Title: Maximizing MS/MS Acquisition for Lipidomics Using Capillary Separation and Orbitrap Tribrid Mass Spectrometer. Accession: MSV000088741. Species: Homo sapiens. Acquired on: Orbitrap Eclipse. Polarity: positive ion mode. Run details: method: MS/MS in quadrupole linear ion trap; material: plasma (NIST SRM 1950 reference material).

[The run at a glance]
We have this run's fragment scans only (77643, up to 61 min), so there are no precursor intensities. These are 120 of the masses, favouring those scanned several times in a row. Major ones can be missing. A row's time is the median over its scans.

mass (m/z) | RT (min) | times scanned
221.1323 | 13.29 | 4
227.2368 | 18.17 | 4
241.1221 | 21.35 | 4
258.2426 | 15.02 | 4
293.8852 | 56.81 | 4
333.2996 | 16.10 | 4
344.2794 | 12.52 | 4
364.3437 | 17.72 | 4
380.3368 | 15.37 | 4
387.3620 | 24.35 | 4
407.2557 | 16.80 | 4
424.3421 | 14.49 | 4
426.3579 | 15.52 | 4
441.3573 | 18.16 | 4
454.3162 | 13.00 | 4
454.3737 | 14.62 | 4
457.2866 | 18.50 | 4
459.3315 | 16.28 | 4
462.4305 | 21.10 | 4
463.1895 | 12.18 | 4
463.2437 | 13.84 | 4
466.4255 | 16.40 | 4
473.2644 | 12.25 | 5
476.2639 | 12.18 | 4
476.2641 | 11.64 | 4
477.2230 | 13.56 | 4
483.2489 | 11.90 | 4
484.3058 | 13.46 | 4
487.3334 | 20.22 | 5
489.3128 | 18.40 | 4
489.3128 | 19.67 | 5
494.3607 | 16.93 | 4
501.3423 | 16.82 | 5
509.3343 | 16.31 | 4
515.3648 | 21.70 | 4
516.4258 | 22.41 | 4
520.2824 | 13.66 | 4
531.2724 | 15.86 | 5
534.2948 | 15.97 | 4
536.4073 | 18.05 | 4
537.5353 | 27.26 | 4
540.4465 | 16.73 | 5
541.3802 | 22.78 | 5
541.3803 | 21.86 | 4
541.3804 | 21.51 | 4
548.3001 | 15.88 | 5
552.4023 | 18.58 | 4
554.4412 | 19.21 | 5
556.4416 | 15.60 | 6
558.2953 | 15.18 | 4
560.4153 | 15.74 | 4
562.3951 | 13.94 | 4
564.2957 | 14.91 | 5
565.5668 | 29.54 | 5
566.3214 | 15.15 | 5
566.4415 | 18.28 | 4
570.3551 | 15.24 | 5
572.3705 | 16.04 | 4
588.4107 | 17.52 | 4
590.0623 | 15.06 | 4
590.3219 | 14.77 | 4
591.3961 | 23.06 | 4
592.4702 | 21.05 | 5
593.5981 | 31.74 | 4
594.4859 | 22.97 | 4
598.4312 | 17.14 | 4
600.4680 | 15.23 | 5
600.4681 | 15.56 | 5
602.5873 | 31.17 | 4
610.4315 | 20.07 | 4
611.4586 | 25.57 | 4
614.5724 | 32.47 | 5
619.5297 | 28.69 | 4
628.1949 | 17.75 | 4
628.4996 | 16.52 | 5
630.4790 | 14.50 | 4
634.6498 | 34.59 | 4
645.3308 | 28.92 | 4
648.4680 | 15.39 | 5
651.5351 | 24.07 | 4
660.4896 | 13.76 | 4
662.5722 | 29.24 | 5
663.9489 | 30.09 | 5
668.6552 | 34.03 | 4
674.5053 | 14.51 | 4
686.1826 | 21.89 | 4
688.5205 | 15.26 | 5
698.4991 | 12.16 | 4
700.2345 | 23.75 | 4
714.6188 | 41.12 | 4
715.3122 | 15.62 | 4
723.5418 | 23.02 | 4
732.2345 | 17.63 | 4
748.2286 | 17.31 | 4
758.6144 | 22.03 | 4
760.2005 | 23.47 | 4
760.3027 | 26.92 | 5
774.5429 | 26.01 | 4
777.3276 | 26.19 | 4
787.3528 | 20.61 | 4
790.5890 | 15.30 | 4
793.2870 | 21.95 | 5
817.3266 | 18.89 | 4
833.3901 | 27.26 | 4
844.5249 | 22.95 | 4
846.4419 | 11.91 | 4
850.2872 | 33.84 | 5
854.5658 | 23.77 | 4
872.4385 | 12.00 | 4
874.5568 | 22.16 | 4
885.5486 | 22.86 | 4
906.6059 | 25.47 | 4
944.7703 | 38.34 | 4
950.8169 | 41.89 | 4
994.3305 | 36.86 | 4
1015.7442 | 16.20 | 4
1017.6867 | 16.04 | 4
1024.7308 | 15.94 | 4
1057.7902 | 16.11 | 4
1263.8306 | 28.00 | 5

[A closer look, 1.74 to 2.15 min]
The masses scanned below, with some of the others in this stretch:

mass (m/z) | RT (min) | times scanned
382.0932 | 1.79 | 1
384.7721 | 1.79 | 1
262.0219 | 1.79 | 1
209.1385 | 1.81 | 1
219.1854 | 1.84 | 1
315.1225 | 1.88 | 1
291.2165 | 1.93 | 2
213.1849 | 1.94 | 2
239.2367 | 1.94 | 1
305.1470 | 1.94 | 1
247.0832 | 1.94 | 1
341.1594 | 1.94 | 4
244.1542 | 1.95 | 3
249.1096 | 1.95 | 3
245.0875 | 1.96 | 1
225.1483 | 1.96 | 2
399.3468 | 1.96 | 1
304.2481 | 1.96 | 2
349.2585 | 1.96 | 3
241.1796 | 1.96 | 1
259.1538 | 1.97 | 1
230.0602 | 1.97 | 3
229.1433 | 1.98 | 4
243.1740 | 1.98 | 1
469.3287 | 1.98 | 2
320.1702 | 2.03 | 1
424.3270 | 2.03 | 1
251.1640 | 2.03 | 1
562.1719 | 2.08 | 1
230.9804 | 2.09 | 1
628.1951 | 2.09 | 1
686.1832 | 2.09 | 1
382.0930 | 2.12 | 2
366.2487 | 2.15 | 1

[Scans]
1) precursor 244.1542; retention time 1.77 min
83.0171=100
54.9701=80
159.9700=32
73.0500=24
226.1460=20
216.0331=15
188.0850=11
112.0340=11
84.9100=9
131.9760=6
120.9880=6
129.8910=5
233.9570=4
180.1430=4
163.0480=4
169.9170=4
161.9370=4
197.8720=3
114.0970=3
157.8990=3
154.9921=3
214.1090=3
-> Ion formula probably C12H22NO4+. Much of the strong signal is not assigned to this ion.

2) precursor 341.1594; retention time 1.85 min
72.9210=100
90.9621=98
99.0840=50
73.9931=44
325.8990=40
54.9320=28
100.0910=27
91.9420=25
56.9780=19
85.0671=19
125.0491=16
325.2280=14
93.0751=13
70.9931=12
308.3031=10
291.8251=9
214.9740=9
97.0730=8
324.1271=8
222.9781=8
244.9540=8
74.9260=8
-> Ion formula probably C17H25O7+. This ion alone may not settle the call. Much of the strong signal is not assigned to this ion.

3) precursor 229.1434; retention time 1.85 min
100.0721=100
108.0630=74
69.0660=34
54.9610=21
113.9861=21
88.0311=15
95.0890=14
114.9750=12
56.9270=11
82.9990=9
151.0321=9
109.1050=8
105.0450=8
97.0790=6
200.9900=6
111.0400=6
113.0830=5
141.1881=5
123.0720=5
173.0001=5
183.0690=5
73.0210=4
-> Ion formula probably C12H21O4+. This ion alone may not settle the call.

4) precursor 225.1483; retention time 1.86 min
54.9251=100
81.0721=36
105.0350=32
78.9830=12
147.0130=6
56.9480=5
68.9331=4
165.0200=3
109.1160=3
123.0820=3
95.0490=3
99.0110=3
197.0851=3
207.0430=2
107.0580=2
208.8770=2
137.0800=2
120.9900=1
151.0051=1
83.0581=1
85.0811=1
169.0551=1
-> Ion formula C13H21O3+; adduct and structure open. This scan alone may not settle the call. Much of the strong signal is not assigned to this ion.

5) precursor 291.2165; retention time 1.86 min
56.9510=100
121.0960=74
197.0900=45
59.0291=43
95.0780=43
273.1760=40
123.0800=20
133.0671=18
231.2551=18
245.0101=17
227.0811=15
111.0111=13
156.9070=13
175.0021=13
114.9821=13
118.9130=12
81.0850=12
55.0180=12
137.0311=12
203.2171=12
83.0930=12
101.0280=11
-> Unknown.

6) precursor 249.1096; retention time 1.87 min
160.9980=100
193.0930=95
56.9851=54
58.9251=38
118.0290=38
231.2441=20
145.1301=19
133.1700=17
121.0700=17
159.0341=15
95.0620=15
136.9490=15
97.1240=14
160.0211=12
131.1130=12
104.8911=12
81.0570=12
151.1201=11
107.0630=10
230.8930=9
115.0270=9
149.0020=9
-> Ion formula probably C12H18NaO4+. This ion alone may not settle the call. Much of the strong signal is not assigned to this ion.

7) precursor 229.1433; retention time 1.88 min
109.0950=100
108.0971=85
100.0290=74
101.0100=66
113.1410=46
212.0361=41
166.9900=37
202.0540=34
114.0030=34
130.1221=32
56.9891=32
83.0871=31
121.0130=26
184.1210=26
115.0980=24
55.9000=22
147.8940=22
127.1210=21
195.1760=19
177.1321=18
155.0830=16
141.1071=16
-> Mass differences fit CH3NO to 184.1210.

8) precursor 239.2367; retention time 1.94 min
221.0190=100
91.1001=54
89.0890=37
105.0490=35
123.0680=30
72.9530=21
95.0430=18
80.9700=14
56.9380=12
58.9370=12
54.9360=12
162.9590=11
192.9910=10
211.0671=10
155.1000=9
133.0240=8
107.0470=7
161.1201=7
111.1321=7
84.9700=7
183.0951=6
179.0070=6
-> Not annotated.

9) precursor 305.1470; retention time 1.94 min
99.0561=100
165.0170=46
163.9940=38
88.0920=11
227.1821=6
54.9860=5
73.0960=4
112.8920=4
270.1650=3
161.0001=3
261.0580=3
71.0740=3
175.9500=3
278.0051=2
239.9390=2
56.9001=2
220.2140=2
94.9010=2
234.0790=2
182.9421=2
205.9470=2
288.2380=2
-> Ion formula probably C14H22N2NaO4+. This ion alone may not settle the call.

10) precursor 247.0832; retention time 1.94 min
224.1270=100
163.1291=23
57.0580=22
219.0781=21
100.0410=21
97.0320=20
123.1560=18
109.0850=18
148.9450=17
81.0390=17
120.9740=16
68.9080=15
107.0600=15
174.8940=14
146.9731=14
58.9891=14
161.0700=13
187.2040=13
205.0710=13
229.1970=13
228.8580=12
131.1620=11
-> Mass differences fit C2H2O to 205.0710.

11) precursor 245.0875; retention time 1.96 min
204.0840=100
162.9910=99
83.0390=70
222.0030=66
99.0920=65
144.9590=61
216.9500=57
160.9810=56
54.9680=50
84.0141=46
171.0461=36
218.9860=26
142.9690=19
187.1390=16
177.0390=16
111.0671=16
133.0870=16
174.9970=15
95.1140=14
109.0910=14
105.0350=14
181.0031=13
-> Unassigned.

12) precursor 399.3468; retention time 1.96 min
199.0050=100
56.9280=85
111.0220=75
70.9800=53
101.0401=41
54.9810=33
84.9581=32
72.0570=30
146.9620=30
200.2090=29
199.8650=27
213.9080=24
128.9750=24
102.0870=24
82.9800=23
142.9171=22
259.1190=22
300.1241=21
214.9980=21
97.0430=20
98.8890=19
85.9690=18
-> Ion formula probably C24H47O4+. Much of the strong signal is not assigned to this ion.

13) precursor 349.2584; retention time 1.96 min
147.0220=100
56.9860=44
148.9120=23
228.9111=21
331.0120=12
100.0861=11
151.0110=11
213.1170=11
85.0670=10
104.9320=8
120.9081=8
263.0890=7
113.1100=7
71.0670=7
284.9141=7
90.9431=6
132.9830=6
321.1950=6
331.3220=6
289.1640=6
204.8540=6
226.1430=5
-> Ion formula probably C18H37O6+.

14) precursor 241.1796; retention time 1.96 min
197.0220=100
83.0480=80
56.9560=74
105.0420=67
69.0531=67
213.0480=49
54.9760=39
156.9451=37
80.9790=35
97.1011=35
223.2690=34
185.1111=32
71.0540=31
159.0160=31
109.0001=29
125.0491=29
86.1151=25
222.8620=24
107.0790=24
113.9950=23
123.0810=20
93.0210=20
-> Not annotated.

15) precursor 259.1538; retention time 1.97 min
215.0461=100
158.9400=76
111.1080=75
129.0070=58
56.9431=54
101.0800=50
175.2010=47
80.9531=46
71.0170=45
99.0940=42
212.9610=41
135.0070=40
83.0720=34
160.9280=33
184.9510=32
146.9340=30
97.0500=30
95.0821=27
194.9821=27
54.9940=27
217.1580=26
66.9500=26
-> Unassigned.

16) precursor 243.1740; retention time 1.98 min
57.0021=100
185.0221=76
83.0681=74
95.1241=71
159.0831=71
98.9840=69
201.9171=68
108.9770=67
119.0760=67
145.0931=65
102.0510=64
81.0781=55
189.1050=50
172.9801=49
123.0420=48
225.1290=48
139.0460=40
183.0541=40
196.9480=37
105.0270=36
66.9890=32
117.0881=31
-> Unassigned.

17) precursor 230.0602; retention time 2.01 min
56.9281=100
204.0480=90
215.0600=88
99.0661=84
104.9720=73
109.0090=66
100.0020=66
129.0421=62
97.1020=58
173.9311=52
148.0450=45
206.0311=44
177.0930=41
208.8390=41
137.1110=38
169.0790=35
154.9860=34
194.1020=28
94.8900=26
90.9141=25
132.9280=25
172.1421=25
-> No confident match or formula.

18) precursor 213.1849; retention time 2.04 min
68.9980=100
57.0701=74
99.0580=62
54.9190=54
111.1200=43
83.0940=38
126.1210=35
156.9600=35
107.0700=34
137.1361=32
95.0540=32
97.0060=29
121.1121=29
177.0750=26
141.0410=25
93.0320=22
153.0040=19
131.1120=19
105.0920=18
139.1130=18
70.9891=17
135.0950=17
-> Ion formula probably C13H25O2+. Much of the strong signal is not assigned to this ion.

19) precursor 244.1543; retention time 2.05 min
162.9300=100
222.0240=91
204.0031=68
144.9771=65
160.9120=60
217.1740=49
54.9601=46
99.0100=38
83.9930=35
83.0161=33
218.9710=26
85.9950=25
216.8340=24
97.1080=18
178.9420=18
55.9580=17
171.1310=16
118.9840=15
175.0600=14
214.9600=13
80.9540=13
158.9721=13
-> Ion formula probably C12H22NO4+. Much of the strong signal is not assigned to this ion.

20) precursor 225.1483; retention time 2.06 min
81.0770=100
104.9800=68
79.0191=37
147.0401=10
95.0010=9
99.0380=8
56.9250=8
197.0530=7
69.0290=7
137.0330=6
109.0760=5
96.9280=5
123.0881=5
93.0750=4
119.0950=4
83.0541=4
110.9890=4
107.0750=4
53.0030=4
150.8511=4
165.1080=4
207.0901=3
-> Ion formula C13H21O3+; adduct and structure open. This scan alone may not settle the call.

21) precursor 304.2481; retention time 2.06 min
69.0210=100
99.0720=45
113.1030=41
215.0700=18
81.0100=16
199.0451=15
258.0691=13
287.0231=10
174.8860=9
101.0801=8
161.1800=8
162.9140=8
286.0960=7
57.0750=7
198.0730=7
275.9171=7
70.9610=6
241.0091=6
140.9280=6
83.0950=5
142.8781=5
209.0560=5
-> Ion formula probably C16H34NO4+. Much of the strong signal is not assigned to this ion.

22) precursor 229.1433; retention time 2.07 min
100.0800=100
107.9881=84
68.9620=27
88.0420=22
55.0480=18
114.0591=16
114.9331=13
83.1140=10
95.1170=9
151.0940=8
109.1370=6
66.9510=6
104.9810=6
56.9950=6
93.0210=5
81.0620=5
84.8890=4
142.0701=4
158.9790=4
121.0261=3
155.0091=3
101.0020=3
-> Ion formula probably C12H21O4+. This ion alone may not settle the call. Much of the strong signal is not assigned to this ion.

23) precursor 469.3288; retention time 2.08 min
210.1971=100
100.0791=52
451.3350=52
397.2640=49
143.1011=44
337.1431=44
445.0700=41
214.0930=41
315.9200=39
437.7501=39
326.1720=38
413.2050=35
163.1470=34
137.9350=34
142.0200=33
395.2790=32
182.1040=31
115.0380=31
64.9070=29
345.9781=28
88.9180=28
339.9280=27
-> Ion formula probably C28H46NaO4+. This ion alone may not settle the call.

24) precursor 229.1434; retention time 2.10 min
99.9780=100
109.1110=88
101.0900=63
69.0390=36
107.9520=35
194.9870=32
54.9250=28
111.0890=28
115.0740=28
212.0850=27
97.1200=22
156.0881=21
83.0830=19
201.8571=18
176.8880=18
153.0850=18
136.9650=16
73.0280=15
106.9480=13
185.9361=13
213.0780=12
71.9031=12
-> Ion formula probably C12H21O4+. Much of the strong signal is not assigned to this ion.

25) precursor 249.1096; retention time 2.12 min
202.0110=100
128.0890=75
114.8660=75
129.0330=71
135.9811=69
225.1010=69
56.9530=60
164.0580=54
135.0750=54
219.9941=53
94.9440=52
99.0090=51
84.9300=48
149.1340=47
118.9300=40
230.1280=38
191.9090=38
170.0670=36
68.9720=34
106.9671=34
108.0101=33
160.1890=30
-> Ion formula C12H18NaO4+; adduct and structure open. This ion alone may not settle the call. Much of the strong signal is not assigned to this ion.

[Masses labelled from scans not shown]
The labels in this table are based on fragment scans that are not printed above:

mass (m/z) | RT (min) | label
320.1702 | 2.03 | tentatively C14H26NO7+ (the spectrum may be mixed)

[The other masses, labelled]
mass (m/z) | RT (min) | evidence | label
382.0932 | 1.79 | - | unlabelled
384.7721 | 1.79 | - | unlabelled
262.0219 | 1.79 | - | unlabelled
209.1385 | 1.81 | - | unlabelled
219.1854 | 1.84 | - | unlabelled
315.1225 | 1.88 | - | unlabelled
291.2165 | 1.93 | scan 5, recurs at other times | unlabelled (perhaps background, or a peak's tail)
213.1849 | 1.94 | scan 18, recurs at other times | tentatively C13H25O2+ (the spectrum may be mixed) (perhaps background, or a peak's tail)
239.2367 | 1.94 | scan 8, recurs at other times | unlabelled (perhaps background, or a peak's tail)
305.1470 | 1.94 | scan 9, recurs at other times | tentatively C14H22N2NaO4+ (perhaps background, or a peak's tail)
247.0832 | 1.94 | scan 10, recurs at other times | unlabelled (perhaps background, or a peak's tail)
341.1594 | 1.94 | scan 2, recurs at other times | tentatively C17H25O7+ (the spectrum may be mixed) (perhaps background, or a peak's tail)
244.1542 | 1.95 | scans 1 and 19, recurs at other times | tentatively C12H22NO4+ (the spectrum may be mixed) (perhaps background, or a peak's tail)
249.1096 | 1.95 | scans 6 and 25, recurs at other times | tentatively C12H18NaO4+ (the spectrum may be mixed) (perhaps background, or a peak's tail)
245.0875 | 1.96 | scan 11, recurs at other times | unlabelled (perhaps background, or a peak's tail)
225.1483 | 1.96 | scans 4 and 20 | probably C13H21O3+ (the spectrum may be mixed)
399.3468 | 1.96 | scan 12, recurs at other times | tentatively C24H47O4+ (the spectrum may be mixed) (perhaps background, or a peak's tail)
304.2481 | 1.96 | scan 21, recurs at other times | tentatively C16H34NO4+ (the spectrum may be mixed) (perhaps background, or a peak's tail)
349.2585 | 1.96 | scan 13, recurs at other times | tentatively C18H37O6+ (perhaps background, or a peak's tail)
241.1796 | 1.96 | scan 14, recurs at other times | unlabelled (perhaps background, or a peak's tail)
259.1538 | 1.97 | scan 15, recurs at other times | unlabelled (perhaps background, or a peak's tail)
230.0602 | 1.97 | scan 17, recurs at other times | unlabelled (perhaps background, or a peak's tail)
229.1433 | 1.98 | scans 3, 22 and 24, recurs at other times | tentatively C12H21O4+ (perhaps background, or a peak's tail)
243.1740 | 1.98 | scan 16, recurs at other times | unlabelled (perhaps background, or a peak's tail)
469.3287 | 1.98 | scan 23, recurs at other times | tentatively C28H46NaO4+ (perhaps background, or a peak's tail)
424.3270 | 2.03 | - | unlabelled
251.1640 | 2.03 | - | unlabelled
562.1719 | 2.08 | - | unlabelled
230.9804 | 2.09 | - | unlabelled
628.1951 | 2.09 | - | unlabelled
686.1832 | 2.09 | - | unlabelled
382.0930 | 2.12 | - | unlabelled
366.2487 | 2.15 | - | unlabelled